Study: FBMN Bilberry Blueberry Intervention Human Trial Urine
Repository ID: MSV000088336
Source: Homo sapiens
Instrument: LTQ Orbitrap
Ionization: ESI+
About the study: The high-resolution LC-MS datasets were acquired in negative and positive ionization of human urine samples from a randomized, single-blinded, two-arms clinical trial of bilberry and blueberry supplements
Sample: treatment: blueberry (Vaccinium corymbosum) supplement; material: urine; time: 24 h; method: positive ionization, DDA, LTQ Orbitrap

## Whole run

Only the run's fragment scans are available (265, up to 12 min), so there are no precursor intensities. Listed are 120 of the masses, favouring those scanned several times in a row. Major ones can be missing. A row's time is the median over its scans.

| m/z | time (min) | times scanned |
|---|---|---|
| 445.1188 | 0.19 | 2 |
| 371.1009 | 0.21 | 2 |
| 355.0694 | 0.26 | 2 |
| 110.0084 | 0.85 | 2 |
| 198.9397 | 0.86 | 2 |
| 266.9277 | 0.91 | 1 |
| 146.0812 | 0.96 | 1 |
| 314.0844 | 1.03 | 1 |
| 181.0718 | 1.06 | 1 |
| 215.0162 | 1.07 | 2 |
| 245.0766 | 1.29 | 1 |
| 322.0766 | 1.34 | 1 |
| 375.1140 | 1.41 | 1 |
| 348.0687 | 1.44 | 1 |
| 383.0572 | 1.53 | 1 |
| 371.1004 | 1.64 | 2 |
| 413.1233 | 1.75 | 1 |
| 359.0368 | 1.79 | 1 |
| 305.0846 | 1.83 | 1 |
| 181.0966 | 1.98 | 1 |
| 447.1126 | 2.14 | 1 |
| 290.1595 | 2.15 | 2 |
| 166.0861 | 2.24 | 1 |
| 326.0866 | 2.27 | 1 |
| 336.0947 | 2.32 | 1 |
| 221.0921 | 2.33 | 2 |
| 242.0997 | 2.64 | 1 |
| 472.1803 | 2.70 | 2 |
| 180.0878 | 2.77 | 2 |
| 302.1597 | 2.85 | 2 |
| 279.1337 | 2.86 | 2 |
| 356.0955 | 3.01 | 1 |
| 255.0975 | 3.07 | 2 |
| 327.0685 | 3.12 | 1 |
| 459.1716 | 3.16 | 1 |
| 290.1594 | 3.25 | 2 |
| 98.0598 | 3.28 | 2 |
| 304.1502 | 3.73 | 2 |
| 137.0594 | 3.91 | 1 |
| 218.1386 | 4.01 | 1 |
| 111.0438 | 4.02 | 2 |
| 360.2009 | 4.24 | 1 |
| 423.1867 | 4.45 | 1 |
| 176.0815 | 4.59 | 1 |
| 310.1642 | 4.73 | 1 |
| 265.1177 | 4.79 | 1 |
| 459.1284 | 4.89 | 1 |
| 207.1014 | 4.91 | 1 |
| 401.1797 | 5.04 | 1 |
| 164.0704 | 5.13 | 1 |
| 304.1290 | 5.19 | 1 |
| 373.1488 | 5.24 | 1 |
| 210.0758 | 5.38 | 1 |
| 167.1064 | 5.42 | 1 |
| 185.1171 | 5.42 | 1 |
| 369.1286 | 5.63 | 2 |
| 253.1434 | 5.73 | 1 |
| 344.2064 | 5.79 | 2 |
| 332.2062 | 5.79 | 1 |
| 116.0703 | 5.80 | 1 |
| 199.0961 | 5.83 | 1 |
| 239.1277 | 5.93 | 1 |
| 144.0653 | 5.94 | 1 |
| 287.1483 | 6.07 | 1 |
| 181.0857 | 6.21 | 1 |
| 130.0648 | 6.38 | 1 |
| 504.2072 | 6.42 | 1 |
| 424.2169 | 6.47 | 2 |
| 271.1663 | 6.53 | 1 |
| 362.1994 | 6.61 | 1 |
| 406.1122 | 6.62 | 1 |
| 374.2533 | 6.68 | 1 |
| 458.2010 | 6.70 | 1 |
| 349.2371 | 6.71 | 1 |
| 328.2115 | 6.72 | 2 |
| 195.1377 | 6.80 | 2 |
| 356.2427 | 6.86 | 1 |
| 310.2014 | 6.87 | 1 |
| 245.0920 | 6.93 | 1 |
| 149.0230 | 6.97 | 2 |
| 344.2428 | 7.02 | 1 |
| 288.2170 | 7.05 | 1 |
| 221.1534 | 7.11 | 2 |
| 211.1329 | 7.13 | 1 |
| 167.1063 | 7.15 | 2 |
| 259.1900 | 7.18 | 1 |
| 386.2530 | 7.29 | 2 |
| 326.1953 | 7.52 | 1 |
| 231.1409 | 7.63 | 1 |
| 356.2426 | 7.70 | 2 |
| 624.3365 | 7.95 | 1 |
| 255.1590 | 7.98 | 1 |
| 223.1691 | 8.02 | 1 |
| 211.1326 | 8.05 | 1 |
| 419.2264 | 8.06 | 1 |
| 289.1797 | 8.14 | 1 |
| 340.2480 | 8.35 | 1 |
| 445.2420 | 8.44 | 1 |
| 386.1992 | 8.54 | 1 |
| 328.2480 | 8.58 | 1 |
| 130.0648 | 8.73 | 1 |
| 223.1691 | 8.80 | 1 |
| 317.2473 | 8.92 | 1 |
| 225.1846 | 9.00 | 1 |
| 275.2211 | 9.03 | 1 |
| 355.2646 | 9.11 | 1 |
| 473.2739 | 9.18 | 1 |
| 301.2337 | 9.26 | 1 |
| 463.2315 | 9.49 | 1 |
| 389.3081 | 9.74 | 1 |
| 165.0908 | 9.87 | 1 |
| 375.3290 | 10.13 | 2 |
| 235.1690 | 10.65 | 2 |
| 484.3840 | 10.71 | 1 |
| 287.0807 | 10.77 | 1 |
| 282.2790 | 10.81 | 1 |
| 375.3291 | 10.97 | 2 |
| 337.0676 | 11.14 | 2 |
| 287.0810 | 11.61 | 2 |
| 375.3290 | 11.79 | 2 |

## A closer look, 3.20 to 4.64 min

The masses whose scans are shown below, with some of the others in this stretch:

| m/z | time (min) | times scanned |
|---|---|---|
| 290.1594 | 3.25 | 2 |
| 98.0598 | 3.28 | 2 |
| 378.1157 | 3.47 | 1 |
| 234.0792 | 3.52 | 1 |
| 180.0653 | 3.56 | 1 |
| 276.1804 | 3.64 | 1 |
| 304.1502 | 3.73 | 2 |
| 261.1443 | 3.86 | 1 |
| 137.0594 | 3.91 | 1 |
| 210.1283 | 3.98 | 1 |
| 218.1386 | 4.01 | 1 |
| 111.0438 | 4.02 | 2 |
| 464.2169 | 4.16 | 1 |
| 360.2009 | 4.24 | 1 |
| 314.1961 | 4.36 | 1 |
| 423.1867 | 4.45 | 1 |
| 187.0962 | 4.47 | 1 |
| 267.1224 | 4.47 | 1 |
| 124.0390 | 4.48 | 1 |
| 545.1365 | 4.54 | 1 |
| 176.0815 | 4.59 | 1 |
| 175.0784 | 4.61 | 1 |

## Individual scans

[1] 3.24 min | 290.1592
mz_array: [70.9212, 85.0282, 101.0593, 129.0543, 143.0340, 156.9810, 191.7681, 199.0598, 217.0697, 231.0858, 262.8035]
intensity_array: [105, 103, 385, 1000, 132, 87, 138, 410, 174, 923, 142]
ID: Ion formula C13H24NO6+; adduct and structure open. Class: Fatty Acyls.
Fragment ions: m/z 231.0858 C10H15O6+ loss of C3H9N; m/z 217.0697 C9H13O6+ loss of C4H11N; m/z 129.0543 C6H9O3+; m/z 101.0593 C5H9O2+; m/z 85.0282 C4H5O2+

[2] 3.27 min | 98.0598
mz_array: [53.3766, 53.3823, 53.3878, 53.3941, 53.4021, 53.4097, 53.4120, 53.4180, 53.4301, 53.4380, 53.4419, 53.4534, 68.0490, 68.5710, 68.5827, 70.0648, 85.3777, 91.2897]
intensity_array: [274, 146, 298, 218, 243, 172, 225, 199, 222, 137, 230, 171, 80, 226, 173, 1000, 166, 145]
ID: Ion formula C5H8NO+; adduct and structure open. Much of the strong signal is not assigned to this ion.

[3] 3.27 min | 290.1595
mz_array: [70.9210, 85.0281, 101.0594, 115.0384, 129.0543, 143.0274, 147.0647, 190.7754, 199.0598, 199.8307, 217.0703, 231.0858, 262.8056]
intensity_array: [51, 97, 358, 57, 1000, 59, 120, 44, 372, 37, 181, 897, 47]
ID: Ion formula C13H24NO6+; adduct and structure open. Class: Fatty Acyls.
Fragment ions: m/z 231.0858 C10H15O6+ loss of C3H9N; m/z 217.0703 C9H13O6+ loss of C4H11N; m/z 147.0647 C6H11O4+; m/z 129.0543 C6H9O3+; m/z 115.0384 C5H7O3+; m/z 101.0594 C5H9O2+; m/z 85.0281 C4H5O2+

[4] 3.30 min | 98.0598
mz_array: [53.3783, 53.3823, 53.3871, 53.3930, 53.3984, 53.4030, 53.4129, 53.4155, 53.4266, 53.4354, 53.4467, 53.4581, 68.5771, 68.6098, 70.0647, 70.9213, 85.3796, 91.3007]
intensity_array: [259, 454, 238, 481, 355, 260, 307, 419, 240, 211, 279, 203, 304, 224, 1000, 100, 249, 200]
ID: Ion formula C5H8NO+; adduct and structure open. Much of the strong signal is not assigned to this ion.

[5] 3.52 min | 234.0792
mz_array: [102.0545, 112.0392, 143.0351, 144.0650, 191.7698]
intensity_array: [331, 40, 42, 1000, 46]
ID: Ion C9H16NO4S+, likely [M+H]+ of C9H15NO4S; structure open. Class: Carboxylic acids and derivatives.
Candidates for C9H15NO4S [M+H]+, with the chance of each: CC=CS(=O)CC(NC(C)=O)C(=O)OC (in silico): 0.10; C=CCS(=O)CC(NC(C)=O)C(=O)OC (in silico): 0.05; not listed: 0.85
Fragment ions: m/z 144.0650 C6H10NO3+ loss of C3H6OS; m/z 112.0392 C5H6NO2+; m/z 102.0545 C4H8NO2+

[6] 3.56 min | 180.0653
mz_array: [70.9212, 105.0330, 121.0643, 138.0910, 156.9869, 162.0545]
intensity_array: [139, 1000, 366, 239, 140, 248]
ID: [M+H]+ of C9H9NO3, probably Hippuric acid, O=C(O)CNC(=O)c1ccccc1.
Candidates for C9H9NO3 [M+H]+, with the chance of each: Hippuric acid, O=C(O)CNC(=O)c1ccccc1: 0.87; not listed: 0.13
Fragment ions: m/z 162.0545 C9H8NO2+ loss of H2O; m/z 121.0643 C8H9O+ loss of CHNO2; m/z 105.0330 C7H5O+ benzoyl

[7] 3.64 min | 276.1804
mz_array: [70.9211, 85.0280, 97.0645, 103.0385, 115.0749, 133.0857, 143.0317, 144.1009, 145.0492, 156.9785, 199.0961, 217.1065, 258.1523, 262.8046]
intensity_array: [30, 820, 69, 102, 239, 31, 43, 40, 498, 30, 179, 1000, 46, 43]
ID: Lipid: CAR 6:0;O (C13H25NO5, [M+H]+).
Fragment ions: m/z 217.1065 C10H17O5+ loss of C3H9N; m/z 199.0961 C10H15O4+; m/z 145.0492 C6H9O4+; m/z 115.0749 C6H11O2+; m/z 103.0385 C4H7O3+; m/z 97.0645 C6H9O+; m/z 85.0280 C4H5O2+

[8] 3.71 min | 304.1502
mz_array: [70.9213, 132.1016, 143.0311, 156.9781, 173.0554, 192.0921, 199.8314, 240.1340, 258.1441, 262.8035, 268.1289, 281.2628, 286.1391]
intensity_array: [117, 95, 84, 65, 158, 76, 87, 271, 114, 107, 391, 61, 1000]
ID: Ion C12H22N3O6+, likely [M+H]+ of C12H21N3O6; structure open.
Fragment ions: m/z 286.1391 C12H20N3O5+ loss of H2O; m/z 268.1289 C12H18N3O4+ loss of 2 H2O; m/z 258.1441 C11H20N3O4+ loss of CH2O2; m/z 240.1340 C11H18N3O3+ loss of CH2O2 + H2O; m/z 173.0554 C6H9N2O4+; m/z 132.1016 C6H14NO2+

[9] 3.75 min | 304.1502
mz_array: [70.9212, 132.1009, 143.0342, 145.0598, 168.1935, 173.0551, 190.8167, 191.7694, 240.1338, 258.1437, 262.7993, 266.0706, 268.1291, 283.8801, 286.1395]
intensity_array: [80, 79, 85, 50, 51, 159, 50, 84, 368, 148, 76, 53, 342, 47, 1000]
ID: Ion C12H22N3O6+, likely [M+H]+ of C12H21N3O6; structure open.
Fragment ions: m/z 286.1395 C12H20N3O5+ loss of H2O; m/z 268.1291 C12H18N3O4+ loss of 2 H2O; m/z 258.1437 C11H20N3O4+ loss of CH2O2; m/z 240.1338 C11H18N3O3+ loss of CH2O2 + H2O; m/z 173.0551 C6H9N2O4+; m/z 145.0598 C5H9N2O3+; m/z 132.1009 C6H14NO2+

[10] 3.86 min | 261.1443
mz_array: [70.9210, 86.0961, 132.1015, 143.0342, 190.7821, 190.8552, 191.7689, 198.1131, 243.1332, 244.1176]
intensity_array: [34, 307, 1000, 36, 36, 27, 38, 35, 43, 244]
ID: [M+H]+ of C11H20N2O5; a weak lead is 2-[[(4S)-4-amino-4-carboxybutanoyl]amino]hexanoic acid, CCCCC(NC(=O)CCC(N)C(=O)O)C(=O)O or something close to it. Class: Carboxylic acids and derivatives.
Fragment ions: m/z 244.1176 C11H18NO5+ loss of NH3; m/z 243.1332 C11H19N2O4+ loss of H2O; m/z 132.1015 C6H14NO2+; m/z 86.0961 C5H12N+

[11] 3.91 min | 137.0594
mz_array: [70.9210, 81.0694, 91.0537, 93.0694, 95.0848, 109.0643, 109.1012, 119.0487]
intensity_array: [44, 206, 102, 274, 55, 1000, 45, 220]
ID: Ion formula C8H9O2+; adduct and structure open.
Fragment ions: m/z 119.0487 C8H7O+ loss of H2O; m/z 109.0643 C7H9O+ loss of CO; m/z 93.0694 C7H9+ loss of CO2; m/z 91.0537 C7H7+ loss of CH2O2; m/z 81.0694 C6H9+ loss of C2O2

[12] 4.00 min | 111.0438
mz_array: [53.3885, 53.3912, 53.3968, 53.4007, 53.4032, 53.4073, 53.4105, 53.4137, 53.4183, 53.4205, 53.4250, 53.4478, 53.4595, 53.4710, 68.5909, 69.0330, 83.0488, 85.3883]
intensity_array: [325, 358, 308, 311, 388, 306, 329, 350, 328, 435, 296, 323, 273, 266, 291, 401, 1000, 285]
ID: Ion formula C6H7O2+; adduct and structure open. Much of the strong signal is not assigned to this ion.

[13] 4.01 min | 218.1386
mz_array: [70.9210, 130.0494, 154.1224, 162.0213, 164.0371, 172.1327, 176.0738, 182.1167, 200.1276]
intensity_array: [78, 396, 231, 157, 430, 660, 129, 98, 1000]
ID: Ion formula C10H20NO4+; adduct and structure open. Class: Carboxylic acids and derivatives.
Fragment ions: m/z 200.1276 C10H18NO3+ loss of H2O; m/z 182.1167 C10H16NO2+ loss of 2 H2O; m/z 172.1327 C9H18NO2+ loss of CH2O2; m/z 154.1224 C9H16NO+ loss of CH2O2 + H2O; m/z 130.0494 C5H8NO3+ loss of C5H12O

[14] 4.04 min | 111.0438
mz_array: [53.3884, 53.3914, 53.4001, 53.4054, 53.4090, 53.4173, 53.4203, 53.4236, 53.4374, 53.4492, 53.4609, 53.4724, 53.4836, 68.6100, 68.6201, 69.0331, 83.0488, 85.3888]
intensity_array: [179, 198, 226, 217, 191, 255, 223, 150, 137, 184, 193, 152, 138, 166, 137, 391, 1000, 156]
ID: Ion formula C6H7O2+; adduct and structure open. Much of the strong signal is not assigned to this ion.

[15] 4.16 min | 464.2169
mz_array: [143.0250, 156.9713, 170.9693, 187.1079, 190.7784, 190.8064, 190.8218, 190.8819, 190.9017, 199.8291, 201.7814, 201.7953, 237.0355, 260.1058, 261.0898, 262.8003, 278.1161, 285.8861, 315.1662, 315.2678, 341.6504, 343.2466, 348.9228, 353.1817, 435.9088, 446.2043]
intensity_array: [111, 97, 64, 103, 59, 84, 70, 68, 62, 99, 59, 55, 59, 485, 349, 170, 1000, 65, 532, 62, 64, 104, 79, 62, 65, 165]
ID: Ion C18H34N5O7S+, likely [M+H]+ of C18H33N5O7S; structure open.
Fragment ions: m/z 446.2043 C18H32N5O6S+ loss of H2O; m/z 353.1817 C16H25N4O5+; m/z 315.1662 C13H23N4O5+; m/z 278.1161 C10H20N3O4S+; m/z 261.0898 C10H17N2O4S+; m/z 260.1058 C10H18N3O3S+; m/z 237.0355 C15H9OS+; m/z 187.1079 C8H15N2O3+

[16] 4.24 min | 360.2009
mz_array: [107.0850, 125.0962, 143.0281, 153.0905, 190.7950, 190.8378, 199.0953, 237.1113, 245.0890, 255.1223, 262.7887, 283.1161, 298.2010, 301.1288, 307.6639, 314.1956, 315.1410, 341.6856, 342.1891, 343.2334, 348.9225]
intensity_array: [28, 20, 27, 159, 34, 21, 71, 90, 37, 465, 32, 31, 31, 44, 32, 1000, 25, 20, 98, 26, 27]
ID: Ion C17H30NO7+, likely [M+H]+ of C17H29NO7; structure open.
Fragment ions: m/z 342.1891 C17H28NO6+ loss of H2O; m/z 314.1956 C16H28NO5+ loss of CH2O2; m/z 255.1223 C13H19O5+; m/z 199.0953 C10H15O4+; m/z 153.0905 C9H13O2+

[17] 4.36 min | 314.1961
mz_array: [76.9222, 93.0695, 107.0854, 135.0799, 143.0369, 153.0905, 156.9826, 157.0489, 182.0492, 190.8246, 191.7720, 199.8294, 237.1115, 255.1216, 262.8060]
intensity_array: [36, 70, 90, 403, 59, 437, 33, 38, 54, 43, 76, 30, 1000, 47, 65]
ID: Best ion formula, uncertain: C16H28NO5+.
Fragment ions: m/z 255.1216 C13H19O5+ loss of C3H9N; m/z 237.1115 C13H17O4+; m/z 153.0905 C9H13O2+; m/z 135.0799 C9H11O+; m/z 107.0854 C8H11+; m/z 93.0695 C7H9+

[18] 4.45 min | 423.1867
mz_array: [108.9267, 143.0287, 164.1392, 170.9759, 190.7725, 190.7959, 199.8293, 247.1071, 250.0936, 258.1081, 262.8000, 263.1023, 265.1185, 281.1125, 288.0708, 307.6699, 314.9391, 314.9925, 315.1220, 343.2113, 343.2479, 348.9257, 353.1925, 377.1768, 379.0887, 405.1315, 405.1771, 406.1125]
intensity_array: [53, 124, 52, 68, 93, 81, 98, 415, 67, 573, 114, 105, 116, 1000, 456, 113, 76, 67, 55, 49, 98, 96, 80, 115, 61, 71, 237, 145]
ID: Best ion formula, uncertain: C19H27N4O7+.
Fragment ions: m/z 405.1771 C19H25N4O6+ loss of H2O; m/z 281.1125 C13H17N2O5+; m/z 265.1185 C13H17N2O4+; m/z 263.1023 C13H15N2O4+; m/z 258.1081 C10H16N3O5+; m/z 247.1071 C13H15N2O3+; m/z 164.1392 C6H18N3O2+

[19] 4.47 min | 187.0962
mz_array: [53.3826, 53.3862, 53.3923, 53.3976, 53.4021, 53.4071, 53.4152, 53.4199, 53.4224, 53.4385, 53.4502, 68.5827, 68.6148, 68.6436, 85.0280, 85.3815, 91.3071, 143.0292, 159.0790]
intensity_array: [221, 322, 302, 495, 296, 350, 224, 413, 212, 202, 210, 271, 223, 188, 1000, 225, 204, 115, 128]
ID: Ion C9H15O4+, likely [M+H]+ of C9H14O4; structure open. Much of the strong signal is not assigned to this ion.

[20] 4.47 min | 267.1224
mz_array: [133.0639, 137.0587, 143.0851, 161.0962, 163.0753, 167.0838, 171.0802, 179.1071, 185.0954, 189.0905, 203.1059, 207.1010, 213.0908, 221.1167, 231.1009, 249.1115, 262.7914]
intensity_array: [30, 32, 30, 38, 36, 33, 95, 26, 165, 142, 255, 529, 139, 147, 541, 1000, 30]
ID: Ion C14H19O5+, likely [M+H]+ of C14H18O5; structure open.
Candidates for C14H18O5 [M+H]+, with the chance of each: CC(C)(O)C1Cc2c(ccc(CCC(=O)O)c2O)O1: 0.11; CC(C)(O)C1Cc2ccc(CCC(=O)O)c(O)c2O1: 0.09; CC(C)(O)C1Cc2cc(CCC(=O)O)c(O)cc2O1 (in silico): 0.04; not listed: 0.76
Fragment ions: m/z 249.1115 C14H17O4+ loss of H2O; m/z 231.1009 C14H15O3+ loss of 2 H2O; m/z 221.1167 C13H17O3+ loss of CH2O2; m/z 213.0908 C14H13O2+ loss of 3 H2O; m/z 207.1010 C12H15O3+ loss of C2H4O2; m/z 203.1059 C13H15O2+ loss of CH2O2 + H2O; m/z 189.0905 C12H13O2+ loss of C2H6O3; m/z 185.0954 C13H13O+; m/z 171.0802 C12H11O+

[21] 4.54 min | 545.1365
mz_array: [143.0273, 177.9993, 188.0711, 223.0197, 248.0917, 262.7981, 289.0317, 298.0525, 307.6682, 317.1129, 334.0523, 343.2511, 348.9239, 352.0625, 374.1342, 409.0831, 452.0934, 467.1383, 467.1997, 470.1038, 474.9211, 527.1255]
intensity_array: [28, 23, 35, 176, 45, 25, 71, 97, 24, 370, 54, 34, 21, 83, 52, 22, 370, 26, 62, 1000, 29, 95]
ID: Ion C21H29N4O9S2+, likely [M+H]+ of C21H28N4O9S2; structure open.
Candidates for C21H28N4O9S2 [M+H]+, with the chance of each: NC(CSSCC(NC(=O)CCC(NC(=O)Cc1ccccc1)C(=O)O)C(=O)NCC(=O)O)C(=O)O (in silico): 0.17; not listed: 0.83
Fragment ions: m/z 527.1255 C21H27N4O8S2+ loss of H2O; m/z 470.1038 C19H24N3O7S2+ loss of C2H5NO2; m/z 452.0934 C19H22N3O6S2+ loss of C2H7NO3; m/z 248.0917 C13H14NO4+

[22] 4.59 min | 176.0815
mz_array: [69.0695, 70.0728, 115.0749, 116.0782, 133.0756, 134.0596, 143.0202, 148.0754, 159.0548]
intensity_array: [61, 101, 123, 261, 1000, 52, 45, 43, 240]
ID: Best ion formula, uncertain: C8H15O2S+. What was isolated is the M+1 isotope of that ion.

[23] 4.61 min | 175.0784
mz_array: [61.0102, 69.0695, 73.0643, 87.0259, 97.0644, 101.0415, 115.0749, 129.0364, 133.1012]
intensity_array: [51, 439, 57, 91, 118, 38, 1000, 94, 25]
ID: Ion formula C8H15O2S+; adduct and structure open.
Fragment ions: m/z 129.0364 C6H9OS+ loss of C2H6O; m/z 115.0749 C6H11O2+ loss of C2H4S; m/z 97.0644 C6H9O+ loss of C2H6OS; m/z 87.0259 C4H7S+ loss of C4H8O2; m/z 73.0643 C4H9O+; m/z 69.0695 C5H9+; m/z 61.0102 C2H5S+

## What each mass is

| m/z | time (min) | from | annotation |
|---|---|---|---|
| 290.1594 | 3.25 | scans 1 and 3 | C13H24NO6+ |
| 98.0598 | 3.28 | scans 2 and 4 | probably C5H8NO+ (the spectrum may be mixed) |
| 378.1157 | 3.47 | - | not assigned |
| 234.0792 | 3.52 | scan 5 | probably C9H15NO4S [M+H]+ |
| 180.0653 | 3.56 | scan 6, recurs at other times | likely Hippuric acid, C9H9NO3 [M+H]+ (perhaps background, or a peak's tail) |
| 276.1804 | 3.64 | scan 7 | CAR 6:0;O, C13H25NO5 [M+H]+ |
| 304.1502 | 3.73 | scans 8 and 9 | probably C12H21N3O6 [M+H]+ |
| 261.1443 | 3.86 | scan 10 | tentatively 2-[[(4S)-4-amino-4-carboxybutanoyl]amino]hexanoic acid or an isomer, C11H20N2O5 [M+H]+ |
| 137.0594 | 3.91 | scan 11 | C8H9O2+ |
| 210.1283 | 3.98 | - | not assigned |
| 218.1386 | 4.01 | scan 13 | C10H20NO4+ |
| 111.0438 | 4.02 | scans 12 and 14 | probably C6H7O2+ (the spectrum may be mixed) |
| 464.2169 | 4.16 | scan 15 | probably C18H33N5O7S [M+H]+ |
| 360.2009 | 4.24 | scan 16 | probably C17H29NO7 [M+H]+ |
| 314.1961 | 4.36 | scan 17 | tentatively C16H28NO5+ |
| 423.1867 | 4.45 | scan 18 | tentatively C19H27N4O7+ |
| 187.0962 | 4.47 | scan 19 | probably C9H14O4 [M+H]+ (the spectrum may be mixed) |
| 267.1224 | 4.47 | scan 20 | probably C14H18O5 [M+H]+ |
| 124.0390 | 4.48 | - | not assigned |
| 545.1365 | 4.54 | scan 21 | probably C21H28N4O9S2 [M+H]+ |
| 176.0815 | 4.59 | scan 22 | perhaps an isotope peak of C8H15O2S+ |
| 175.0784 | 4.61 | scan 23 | C8H15O2S+ |